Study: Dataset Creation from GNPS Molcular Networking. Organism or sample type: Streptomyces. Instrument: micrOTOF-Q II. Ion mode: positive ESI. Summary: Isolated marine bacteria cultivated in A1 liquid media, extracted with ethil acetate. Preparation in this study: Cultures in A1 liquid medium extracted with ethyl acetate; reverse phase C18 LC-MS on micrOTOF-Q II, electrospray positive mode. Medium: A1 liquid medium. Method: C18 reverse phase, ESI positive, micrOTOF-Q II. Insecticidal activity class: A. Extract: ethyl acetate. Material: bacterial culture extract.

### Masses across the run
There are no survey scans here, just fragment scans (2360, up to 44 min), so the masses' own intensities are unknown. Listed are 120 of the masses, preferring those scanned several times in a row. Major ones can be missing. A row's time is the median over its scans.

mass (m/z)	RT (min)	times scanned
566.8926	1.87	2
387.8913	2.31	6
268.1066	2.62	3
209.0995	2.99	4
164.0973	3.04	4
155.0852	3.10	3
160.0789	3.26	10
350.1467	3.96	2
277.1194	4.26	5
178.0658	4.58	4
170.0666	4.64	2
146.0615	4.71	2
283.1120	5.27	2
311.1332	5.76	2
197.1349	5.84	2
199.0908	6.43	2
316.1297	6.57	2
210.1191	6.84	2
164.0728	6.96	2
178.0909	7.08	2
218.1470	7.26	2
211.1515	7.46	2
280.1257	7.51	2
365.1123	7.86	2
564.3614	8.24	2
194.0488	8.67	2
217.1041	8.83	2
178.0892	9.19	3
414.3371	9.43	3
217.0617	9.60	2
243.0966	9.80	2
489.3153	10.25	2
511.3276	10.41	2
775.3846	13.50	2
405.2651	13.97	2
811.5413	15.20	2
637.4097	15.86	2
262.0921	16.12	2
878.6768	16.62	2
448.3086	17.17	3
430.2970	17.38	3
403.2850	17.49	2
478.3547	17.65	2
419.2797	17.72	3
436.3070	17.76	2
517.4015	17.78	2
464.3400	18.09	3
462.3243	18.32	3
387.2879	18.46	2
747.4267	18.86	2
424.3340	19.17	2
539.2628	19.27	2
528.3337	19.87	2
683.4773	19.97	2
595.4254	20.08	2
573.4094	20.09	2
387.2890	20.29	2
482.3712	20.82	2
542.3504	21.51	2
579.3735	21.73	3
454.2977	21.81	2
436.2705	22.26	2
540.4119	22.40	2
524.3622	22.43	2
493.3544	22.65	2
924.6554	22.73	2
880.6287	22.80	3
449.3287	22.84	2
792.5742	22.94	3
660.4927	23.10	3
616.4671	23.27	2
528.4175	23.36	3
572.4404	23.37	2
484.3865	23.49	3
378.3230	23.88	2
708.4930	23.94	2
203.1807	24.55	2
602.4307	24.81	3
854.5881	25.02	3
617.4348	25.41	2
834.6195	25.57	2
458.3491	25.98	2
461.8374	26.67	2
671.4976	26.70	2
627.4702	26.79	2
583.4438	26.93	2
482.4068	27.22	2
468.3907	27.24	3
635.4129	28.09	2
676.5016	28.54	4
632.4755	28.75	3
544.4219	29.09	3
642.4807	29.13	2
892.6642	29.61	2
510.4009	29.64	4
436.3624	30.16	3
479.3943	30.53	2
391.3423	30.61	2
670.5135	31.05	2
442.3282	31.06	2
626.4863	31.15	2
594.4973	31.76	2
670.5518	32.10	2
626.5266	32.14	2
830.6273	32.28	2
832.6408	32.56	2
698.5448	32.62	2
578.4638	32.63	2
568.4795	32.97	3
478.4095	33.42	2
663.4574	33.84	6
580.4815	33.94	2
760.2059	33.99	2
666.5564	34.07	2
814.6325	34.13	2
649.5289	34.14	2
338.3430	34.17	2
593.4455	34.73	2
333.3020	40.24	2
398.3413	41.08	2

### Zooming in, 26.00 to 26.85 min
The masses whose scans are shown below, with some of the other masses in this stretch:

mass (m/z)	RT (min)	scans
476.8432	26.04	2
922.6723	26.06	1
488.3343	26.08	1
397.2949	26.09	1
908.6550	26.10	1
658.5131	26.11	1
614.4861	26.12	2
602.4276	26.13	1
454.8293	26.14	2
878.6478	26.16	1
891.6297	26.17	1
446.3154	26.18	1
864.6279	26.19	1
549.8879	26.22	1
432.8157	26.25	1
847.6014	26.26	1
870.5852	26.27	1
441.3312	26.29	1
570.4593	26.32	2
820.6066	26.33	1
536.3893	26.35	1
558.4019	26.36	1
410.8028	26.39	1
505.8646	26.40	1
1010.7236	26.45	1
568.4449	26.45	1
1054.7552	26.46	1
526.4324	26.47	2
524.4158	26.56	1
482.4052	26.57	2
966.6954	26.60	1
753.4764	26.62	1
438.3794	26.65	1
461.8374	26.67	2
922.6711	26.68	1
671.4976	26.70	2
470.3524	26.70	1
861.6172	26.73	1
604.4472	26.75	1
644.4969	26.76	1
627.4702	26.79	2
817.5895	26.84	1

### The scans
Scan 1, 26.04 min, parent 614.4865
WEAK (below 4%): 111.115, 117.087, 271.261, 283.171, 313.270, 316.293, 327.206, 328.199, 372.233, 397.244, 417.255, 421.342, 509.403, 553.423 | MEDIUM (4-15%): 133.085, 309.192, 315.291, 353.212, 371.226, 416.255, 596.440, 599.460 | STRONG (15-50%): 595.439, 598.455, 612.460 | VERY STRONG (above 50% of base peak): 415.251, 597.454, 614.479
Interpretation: Ion formula C31H68NO10+; adduct and structure open. (p = 0.98). Likely class: Organooxygen compounds.
Peak assignments: 614.479 = precursor; 597.454 = C31H65O10+; 553.423 = C29H61O9+; 415.251 = C18H39O10+; 371.226 = C16H35O9+; 313.270 = C19H37O3+; 133.085 = C6H13O3+

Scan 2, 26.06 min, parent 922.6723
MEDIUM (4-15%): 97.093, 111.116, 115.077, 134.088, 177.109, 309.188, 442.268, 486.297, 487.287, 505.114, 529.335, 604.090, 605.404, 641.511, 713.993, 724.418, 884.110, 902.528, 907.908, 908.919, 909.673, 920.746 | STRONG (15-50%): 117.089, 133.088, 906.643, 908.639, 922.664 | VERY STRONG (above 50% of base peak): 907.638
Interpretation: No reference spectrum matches. No formula scored well. By mass alone: 115.077 C6H11O2+, 111.116 C8H15+.

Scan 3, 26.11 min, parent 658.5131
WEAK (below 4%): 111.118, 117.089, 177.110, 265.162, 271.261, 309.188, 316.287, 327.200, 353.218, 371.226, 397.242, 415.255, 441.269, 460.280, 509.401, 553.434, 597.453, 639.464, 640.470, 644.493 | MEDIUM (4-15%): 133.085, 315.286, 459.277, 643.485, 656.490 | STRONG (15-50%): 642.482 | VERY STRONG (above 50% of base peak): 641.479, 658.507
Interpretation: Ion formula probably C33H72NO11+. (p = 0.79).
Peak assignments: 658.507 = precursor; 641.479 = C33H69O11+; 459.277 = C20H43O11+; 315.286 = C19H39O3+; 309.188 = C14H29O7+; 271.261 = C17H35O2+; 133.085 = C6H13O3+

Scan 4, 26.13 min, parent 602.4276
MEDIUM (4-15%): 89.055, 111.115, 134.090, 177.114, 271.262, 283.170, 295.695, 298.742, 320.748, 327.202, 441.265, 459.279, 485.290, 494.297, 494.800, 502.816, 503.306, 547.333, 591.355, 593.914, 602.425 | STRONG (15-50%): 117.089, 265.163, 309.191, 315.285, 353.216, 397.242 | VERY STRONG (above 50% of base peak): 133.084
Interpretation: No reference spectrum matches. Tentative formulas, best first: C32H60NO9+ 0.27. By mass alone: 111.115 C8H15+.

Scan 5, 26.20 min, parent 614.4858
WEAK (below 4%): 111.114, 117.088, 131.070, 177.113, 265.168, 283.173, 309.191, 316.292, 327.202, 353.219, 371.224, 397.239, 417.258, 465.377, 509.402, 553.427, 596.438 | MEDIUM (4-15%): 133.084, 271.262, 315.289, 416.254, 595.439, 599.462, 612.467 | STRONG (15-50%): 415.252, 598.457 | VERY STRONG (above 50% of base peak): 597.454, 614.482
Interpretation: Likely formula C31H64O10 ([M+NH4]+, ion C31H68NO10+). (p = 0.97).
Peak assignments: 614.482 = precursor; 597.454 = C31H65O10+; 415.252 = C18H39O10+; 371.224 = C16H35O9+; 315.289 = C19H39O3+; 271.262 = C17H35O2+; 133.084 = C6H13O3+

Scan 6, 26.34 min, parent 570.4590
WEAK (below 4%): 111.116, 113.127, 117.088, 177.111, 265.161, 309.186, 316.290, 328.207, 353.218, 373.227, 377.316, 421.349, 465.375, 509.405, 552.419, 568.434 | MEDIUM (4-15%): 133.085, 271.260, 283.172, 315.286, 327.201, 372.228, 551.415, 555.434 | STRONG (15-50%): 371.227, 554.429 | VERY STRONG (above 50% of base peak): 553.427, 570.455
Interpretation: Likely formula C29H60O9 ([M+NH4]+, ion C29H64NO9+). (p = 0.82). Likely class: Organooxygen compounds.
Peak assignments: 570.455 = precursor; 553.427 = C29H61O9+; 371.227 = C16H35O9+; 327.201 = C14H31O8+; 283.172 = C12H27O7+; 271.260 = C17H35O2+; 133.085 = C6H13O3+
Structure candidates for C29H60O9 [M+NH4]+, most likely first: CCCCCCCCCCCCCOCCOCCOCCOCCOCCOCCOCCOCCO, p=24%; something else, p=76%

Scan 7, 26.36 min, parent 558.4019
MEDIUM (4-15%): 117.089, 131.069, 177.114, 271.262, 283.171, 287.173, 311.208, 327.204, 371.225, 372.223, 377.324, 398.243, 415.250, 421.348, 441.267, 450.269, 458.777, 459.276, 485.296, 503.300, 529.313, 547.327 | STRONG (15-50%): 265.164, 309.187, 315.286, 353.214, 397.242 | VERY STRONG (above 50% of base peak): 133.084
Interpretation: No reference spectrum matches. Tentative formulas, best first: C30H56NO8+ 0.25.

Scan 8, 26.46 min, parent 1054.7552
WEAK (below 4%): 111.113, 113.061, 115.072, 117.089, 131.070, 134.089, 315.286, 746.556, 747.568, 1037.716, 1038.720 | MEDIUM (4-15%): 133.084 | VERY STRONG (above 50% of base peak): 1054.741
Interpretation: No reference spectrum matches. No formula scored well. Mass differences fit NH3 to 1037.716. By mass alone: 113.061 C6H9O2+.

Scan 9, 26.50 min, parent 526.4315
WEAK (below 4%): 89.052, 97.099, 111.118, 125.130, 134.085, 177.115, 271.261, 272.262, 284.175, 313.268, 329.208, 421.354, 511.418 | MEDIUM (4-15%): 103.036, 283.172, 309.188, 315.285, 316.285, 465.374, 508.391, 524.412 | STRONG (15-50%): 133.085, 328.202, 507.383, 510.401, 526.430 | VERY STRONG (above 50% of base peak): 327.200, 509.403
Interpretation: Ion formula probably C27H60NO8+. (p = 0.85).
Peak assignments: 526.430 = precursor; 510.401 = C26H56NO8+; 509.403 = C27H57O8+; 465.374 = C25H53O7+; 327.200 = C14H31O8+; 283.172 = C12H27O7+

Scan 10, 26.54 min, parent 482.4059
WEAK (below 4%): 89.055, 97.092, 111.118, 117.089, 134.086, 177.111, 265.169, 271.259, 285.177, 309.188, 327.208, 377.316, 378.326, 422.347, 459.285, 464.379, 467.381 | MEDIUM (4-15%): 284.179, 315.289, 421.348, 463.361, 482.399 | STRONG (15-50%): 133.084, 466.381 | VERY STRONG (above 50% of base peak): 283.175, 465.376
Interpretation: Likely formula C25H52O7 ([M+NH4]+, ion C25H56NO7+). (p = 0.94).
Peak assignments: 465.376 = C25H53O7+; 421.348 = C23H49O6+; 283.175 = C12H27O7+

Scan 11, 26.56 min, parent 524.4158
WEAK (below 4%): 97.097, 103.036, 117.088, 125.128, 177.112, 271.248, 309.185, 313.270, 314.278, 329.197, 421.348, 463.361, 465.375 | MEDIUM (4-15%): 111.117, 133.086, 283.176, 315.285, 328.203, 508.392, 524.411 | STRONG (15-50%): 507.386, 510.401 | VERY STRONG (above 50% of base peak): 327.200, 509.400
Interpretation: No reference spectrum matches. Tentative formulas, best first: C31H58NO3S+ 0.22. Mass differences fit NH3 to 507.386. By mass alone: 111.117 C8H15+.

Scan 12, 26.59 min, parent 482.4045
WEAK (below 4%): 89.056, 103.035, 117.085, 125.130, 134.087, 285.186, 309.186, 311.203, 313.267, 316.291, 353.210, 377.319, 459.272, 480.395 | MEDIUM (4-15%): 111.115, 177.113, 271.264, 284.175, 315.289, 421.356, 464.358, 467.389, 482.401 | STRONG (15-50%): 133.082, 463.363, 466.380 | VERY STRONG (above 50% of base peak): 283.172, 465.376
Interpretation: Ion formula probably C25H56NO7+. This spectrum alone may not be enough to confirm it. (p = 0.73).
Peak assignments: 465.376 = C25H53O7+; 283.172 = C12H27O7+; 111.115 = C8H15+
Structure candidates for C25H52O7 [M+NH4]+, most likely first: CCCCCCCCCCCCCOCCOCCOCCOCCOCCOCCO, p=16%; CCCCCCCCCCCC(C)OCCOCCOCCOCCOCCOCCO (in silico), p=6%; something else, p=78%

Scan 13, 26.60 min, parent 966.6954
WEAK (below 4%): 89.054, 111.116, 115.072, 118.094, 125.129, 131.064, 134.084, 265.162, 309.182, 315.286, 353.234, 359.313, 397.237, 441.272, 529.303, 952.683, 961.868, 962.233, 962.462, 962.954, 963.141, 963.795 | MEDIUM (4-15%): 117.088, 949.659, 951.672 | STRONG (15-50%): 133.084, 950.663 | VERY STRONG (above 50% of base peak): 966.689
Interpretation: Ion formula probably C47H100NO18+. (p = 0.78).
Peak assignments: 966.689 = precursor; 950.663 = C46H96NO18+; 949.659 = C47H97O18+; 359.313 = C21H43O4+; 315.286 = C19H39O3+; 309.182 = C21H25O2+; 265.162 = C12H25O6+; 133.084 = C6H13O3+; 111.116 = C8H15+

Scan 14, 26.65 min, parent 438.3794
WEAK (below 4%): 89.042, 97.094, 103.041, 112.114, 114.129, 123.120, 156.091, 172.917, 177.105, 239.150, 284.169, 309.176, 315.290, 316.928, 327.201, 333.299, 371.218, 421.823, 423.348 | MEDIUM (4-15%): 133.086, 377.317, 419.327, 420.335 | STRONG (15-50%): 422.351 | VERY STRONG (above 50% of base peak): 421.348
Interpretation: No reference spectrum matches. Tentative formulas, best first: C30H48NO+ 0.15. Mass differences fit NH3 to 421.348.

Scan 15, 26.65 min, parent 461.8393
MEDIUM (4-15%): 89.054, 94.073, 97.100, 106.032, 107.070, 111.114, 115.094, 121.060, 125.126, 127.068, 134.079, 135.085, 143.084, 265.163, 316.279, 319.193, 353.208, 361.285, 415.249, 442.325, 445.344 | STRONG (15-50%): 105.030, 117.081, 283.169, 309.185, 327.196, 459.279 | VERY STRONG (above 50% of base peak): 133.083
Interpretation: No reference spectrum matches. No formula scored well. By mass alone: 134.079 C5H12NO3+, 107.070 C4H11O3+, 97.100 C7H13+.

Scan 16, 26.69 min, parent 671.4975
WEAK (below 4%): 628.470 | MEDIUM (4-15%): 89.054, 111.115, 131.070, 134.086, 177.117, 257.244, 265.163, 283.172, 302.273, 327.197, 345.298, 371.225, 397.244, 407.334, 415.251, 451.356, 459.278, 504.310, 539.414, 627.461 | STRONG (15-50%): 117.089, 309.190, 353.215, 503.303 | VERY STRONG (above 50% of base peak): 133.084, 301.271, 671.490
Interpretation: [M+H]+ of C34H70O12; a weak lead is CCCCCCCCCCCCOCCOCCOCCOCCOCCOCCOCCOCCOCCOCCOCCO or something close to it. (p = 0.51). Likely class: Organooxygen compounds.
Peak assignments: 671.490 = precursor; 627.461 = C32H67O11+; 539.414 = C28H59O9+; 503.303 = C22H47O12+; 459.278 = C20H43O11+; 451.356 = C24H51O7+; 415.251 = C18H39O10+; 407.334 = C22H47O6+; 397.244 = C18H37O9+; 371.225 = C16H35O9+; 353.215 = C16H33O8+; 345.298 = C20H41O4+; 309.190 = C14H29O7+; 301.271 = C18H37O3+; 283.172 = C12H27O7+; 265.163 = C12H25O6+; 257.244 = C16H33O2+; 133.084 = C6H13O3+; 131.070 = C6H11O3+; 117.089 = C6H13O2+; 111.115 = C8H15+
Structure candidates for C34H70O12 [M+H]+, most likely first: CCCCCCCCCCCCOCCOCCOCCOCCOCCOCCOCCOCCOCCOCCOCCO, p=26%; something else, p=74%

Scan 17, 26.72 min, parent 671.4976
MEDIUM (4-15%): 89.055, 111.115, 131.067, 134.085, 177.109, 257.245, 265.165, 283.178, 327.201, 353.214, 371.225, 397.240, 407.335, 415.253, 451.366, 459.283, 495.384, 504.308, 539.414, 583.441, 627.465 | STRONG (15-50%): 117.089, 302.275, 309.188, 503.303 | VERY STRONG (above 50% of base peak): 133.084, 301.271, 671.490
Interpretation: [M+H]+ of C34H70O12; a weak lead is CCCCCCCCCCCCOCCOCCOCCOCCOCCOCCOCCOCCOCCOCCOCCO or something close to it. (p = 0.51).
Peak assignments: 671.490 = precursor; 627.465 = C32H67O11+; 583.441 = C30H63O10+; 539.414 = C28H59O9+; 503.303 = C22H47O12+; 495.384 = C26H55O8+; 415.253 = C18H39O10+; 407.335 = C22H47O6+; 397.240 = C18H37O9+; 371.225 = C16H35O9+; 353.214 = C16H33O8+; 327.201 = C14H31O8+; 309.188 = C14H29O7+; 301.271 = C18H37O3+; 265.165 = C12H25O6+; 257.245 = C16H33O2+; 133.084 = C6H13O3+; 117.089 = C6H13O2+; 111.115 = C8H15+
Structure candidates for C34H70O12 [M+H]+, most likely first: CCCCCCCCCCCCOCCOCCOCCOCCOCCOCCOCCOCCOCCOCCOCCO, p=26%; something else, p=74%

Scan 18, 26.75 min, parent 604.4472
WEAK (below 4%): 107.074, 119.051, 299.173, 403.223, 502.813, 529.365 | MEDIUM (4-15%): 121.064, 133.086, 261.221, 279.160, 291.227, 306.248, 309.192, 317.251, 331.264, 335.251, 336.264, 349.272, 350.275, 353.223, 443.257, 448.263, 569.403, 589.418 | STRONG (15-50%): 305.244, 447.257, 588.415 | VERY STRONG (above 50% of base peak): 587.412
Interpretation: Likely formula C32H58O9 ([M+NH4]+, ion C32H62NO9+). (p = 0.87).
Peak assignments: 587.412 = C32H59O9+; 569.403 = C32H57O8+; 447.257 = C22H39O9+; 331.264 = C22H35O2+; 305.244 = C20H33O2+; 291.227 = C19H31O2+; 261.221 = C18H29O+; 121.064 = C8H9O+

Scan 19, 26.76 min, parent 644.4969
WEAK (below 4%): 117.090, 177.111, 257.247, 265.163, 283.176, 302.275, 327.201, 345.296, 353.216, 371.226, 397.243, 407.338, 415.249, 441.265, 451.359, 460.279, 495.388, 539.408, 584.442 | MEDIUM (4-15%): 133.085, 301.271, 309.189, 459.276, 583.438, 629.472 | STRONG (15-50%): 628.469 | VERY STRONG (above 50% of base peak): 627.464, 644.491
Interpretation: Likely formula C32H66O11 ([M+NH4]+, ion C32H70NO11+). (p = 0.77).
Peak assignments: 644.491 = precursor; 627.464 = C32H67O11+; 583.438 = C30H63O10+; 459.276 = C20H43O11+; 309.189 = C14H29O7+; 301.271 = C18H37O3+; 133.085 = C6H13O3+; 117.090 = C6H13O2+
Structure candidates for C32H66O11 [M+NH4]+, most likely first: CCCCCCCCCCCCOCCOCCOCCOCCOCCOCCOCCOCCOCCOCCO, p=49%; something else, p=51%

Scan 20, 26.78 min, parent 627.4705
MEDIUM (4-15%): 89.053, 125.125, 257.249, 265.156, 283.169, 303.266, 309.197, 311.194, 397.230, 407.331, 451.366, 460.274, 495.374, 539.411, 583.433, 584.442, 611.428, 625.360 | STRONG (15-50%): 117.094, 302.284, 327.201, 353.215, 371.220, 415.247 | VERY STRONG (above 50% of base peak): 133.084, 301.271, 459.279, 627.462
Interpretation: Appears at about the same time as scan 19, and together they fit one molecule, C32H66O11, as [M+NH4]+ there and [M+H]+ here. The ion is then C32H67O11+.
Peak assignments: 627.462 = precursor; 611.428 = C31H63O11+; 583.433 = C30H63O10+; 539.411 = C28H59O9+; 459.279 = C20H43O11+; 451.366 = C24H51O7+; 415.247 = C18H39O10+; 407.331 = C22H47O6+; 353.215 = C16H33O8+; 327.201 = C14H31O8+; 303.266 = C21H35O+; 301.271 = C18H37O3+; 283.169 = C19H23O2+; 265.156 = C19H21O+; 257.249 = C16H33O2+; 133.084 = C6H13O3+
Structure candidates for C32H66O11 [M+H]+, most likely first: CCCCCCCCCCCCOCCOCCOCCOCCOCCOCCOCCOCCOCCOCCO, p=44%; CC(C)CC(C)CC(CC(C)C)OCCOCCOCCOCCOCCOCCOCCOCCOCCOCCO, p=8%; something else, p=48%

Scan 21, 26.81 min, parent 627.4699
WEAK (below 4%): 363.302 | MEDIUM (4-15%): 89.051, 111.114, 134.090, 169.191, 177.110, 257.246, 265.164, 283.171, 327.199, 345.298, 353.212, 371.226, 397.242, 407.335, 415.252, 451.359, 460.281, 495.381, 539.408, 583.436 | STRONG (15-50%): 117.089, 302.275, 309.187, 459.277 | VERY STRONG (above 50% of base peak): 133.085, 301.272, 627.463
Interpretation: Elutes with scan 19, and the two masses fit one molecule, C32H66O11, as [M+NH4]+ there and [M+H]+ here. That would make the ion C32H67O11+.
Peak assignments: 627.463 = precursor; 583.436 = C30H63O10+; 539.408 = C28H59O9+; 495.381 = C26H55O8+; 459.277 = C20H43O11+; 451.359 = C24H51O7+; 415.252 = C18H39O10+; 407.335 = C22H47O6+; 397.242 = C18H37O9+; 371.226 = C16H35O9+; 353.212 = C16H33O8+; 345.298 = C20H41O4+; 327.199 = C14H31O8+; 309.187 = C14H29O7+; 301.272 = C18H37O3+; 265.164 = C12H25O6+; 257.246 = C16H33O2+; 177.110 = C8H17O4+; 133.085 = C6H13O3+; 117.089 = C6H13O2+
Structure candidates for C32H66O11 [M+H]+, most likely first: CCCCCCCCCCCCOCCOCCOCCOCCOCCOCCOCCOCCOCCOCCO, p=44%; CC(C)CC(C)CC(CC(C)C)OCCOCCOCCOCCOCCOCCOCCOCCOCCOCCO, p=8%; something else, p=48%

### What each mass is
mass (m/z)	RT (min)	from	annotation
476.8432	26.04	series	probably a PEG-type polymer or detergent, in a series 44.026 Da apart in neutral mass
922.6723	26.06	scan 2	unlabelled
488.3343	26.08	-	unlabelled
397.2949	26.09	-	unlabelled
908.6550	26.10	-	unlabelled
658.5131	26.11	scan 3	tentatively C33H72NO11+, in a PEG-type series, so probably a contaminant
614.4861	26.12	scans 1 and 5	probably C31H64O10 [M+NH4]+, in a PEG-type series, so probably a contaminant
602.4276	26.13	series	probably a PEG-type polymer or detergent, in a series 44.026 Da apart in neutral mass
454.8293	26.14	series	probably a PEG-type polymer or detergent, in a series 44.026 Da apart in neutral mass
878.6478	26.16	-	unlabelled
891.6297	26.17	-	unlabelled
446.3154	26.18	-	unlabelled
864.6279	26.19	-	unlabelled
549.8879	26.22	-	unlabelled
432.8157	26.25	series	probably a PEG-type polymer or detergent, in a series 44.026 Da apart in neutral mass
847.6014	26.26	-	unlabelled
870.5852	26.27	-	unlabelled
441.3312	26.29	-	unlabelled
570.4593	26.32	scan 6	probably C29H60O9 [M+NH4]+, in a PEG-type series, so probably a contaminant
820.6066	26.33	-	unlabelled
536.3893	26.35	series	probably a PEG-type polymer or detergent, in a series 44.026 Da apart in neutral mass
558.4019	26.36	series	probably a PEG-type polymer or detergent, in a series 44.026 Da apart in neutral mass
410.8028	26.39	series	probably a PEG-type polymer or detergent, in a series 44.026 Da apart in neutral mass
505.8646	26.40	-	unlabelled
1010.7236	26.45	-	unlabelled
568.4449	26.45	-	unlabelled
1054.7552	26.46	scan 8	unlabelled
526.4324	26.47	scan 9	tentatively C27H60NO8+, in a PEG-type series, so probably a contaminant
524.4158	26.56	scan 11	unlabelled
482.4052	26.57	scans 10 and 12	probably C25H52O7 [M+NH4]+, in a PEG-type series, so probably a contaminant
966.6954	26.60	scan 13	tentatively C47H100NO18+
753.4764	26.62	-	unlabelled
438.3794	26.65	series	probably a PEG-type polymer or detergent, in a series 44.026 Da apart in neutral mass
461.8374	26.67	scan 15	unlabelled
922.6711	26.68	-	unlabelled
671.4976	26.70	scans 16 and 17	tentatively CCCCCCCCCCCCOCCOCCOCCOCCOCCOCCOCCOCCOCCOCCOCCO or an isomer, C34H70O12 [M+H]+, usually a lab contaminant
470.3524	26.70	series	probably a PEG-type polymer or detergent, in a series 44.026 Da apart in neutral mass
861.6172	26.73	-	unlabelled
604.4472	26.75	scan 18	probably C32H58O9 [M+NH4]+
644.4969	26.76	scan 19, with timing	probably [M+NH4]+ of the molecule that gives 627.4702 (C32H66O11)
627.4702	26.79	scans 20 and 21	probably C32H66O11 [M+H]+
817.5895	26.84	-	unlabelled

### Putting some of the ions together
- At 26.79 min, 2 masses probably come from one molecule, C32H66O11: 627.4702 [M+H]+ and 644.4969 [M+NH4]+.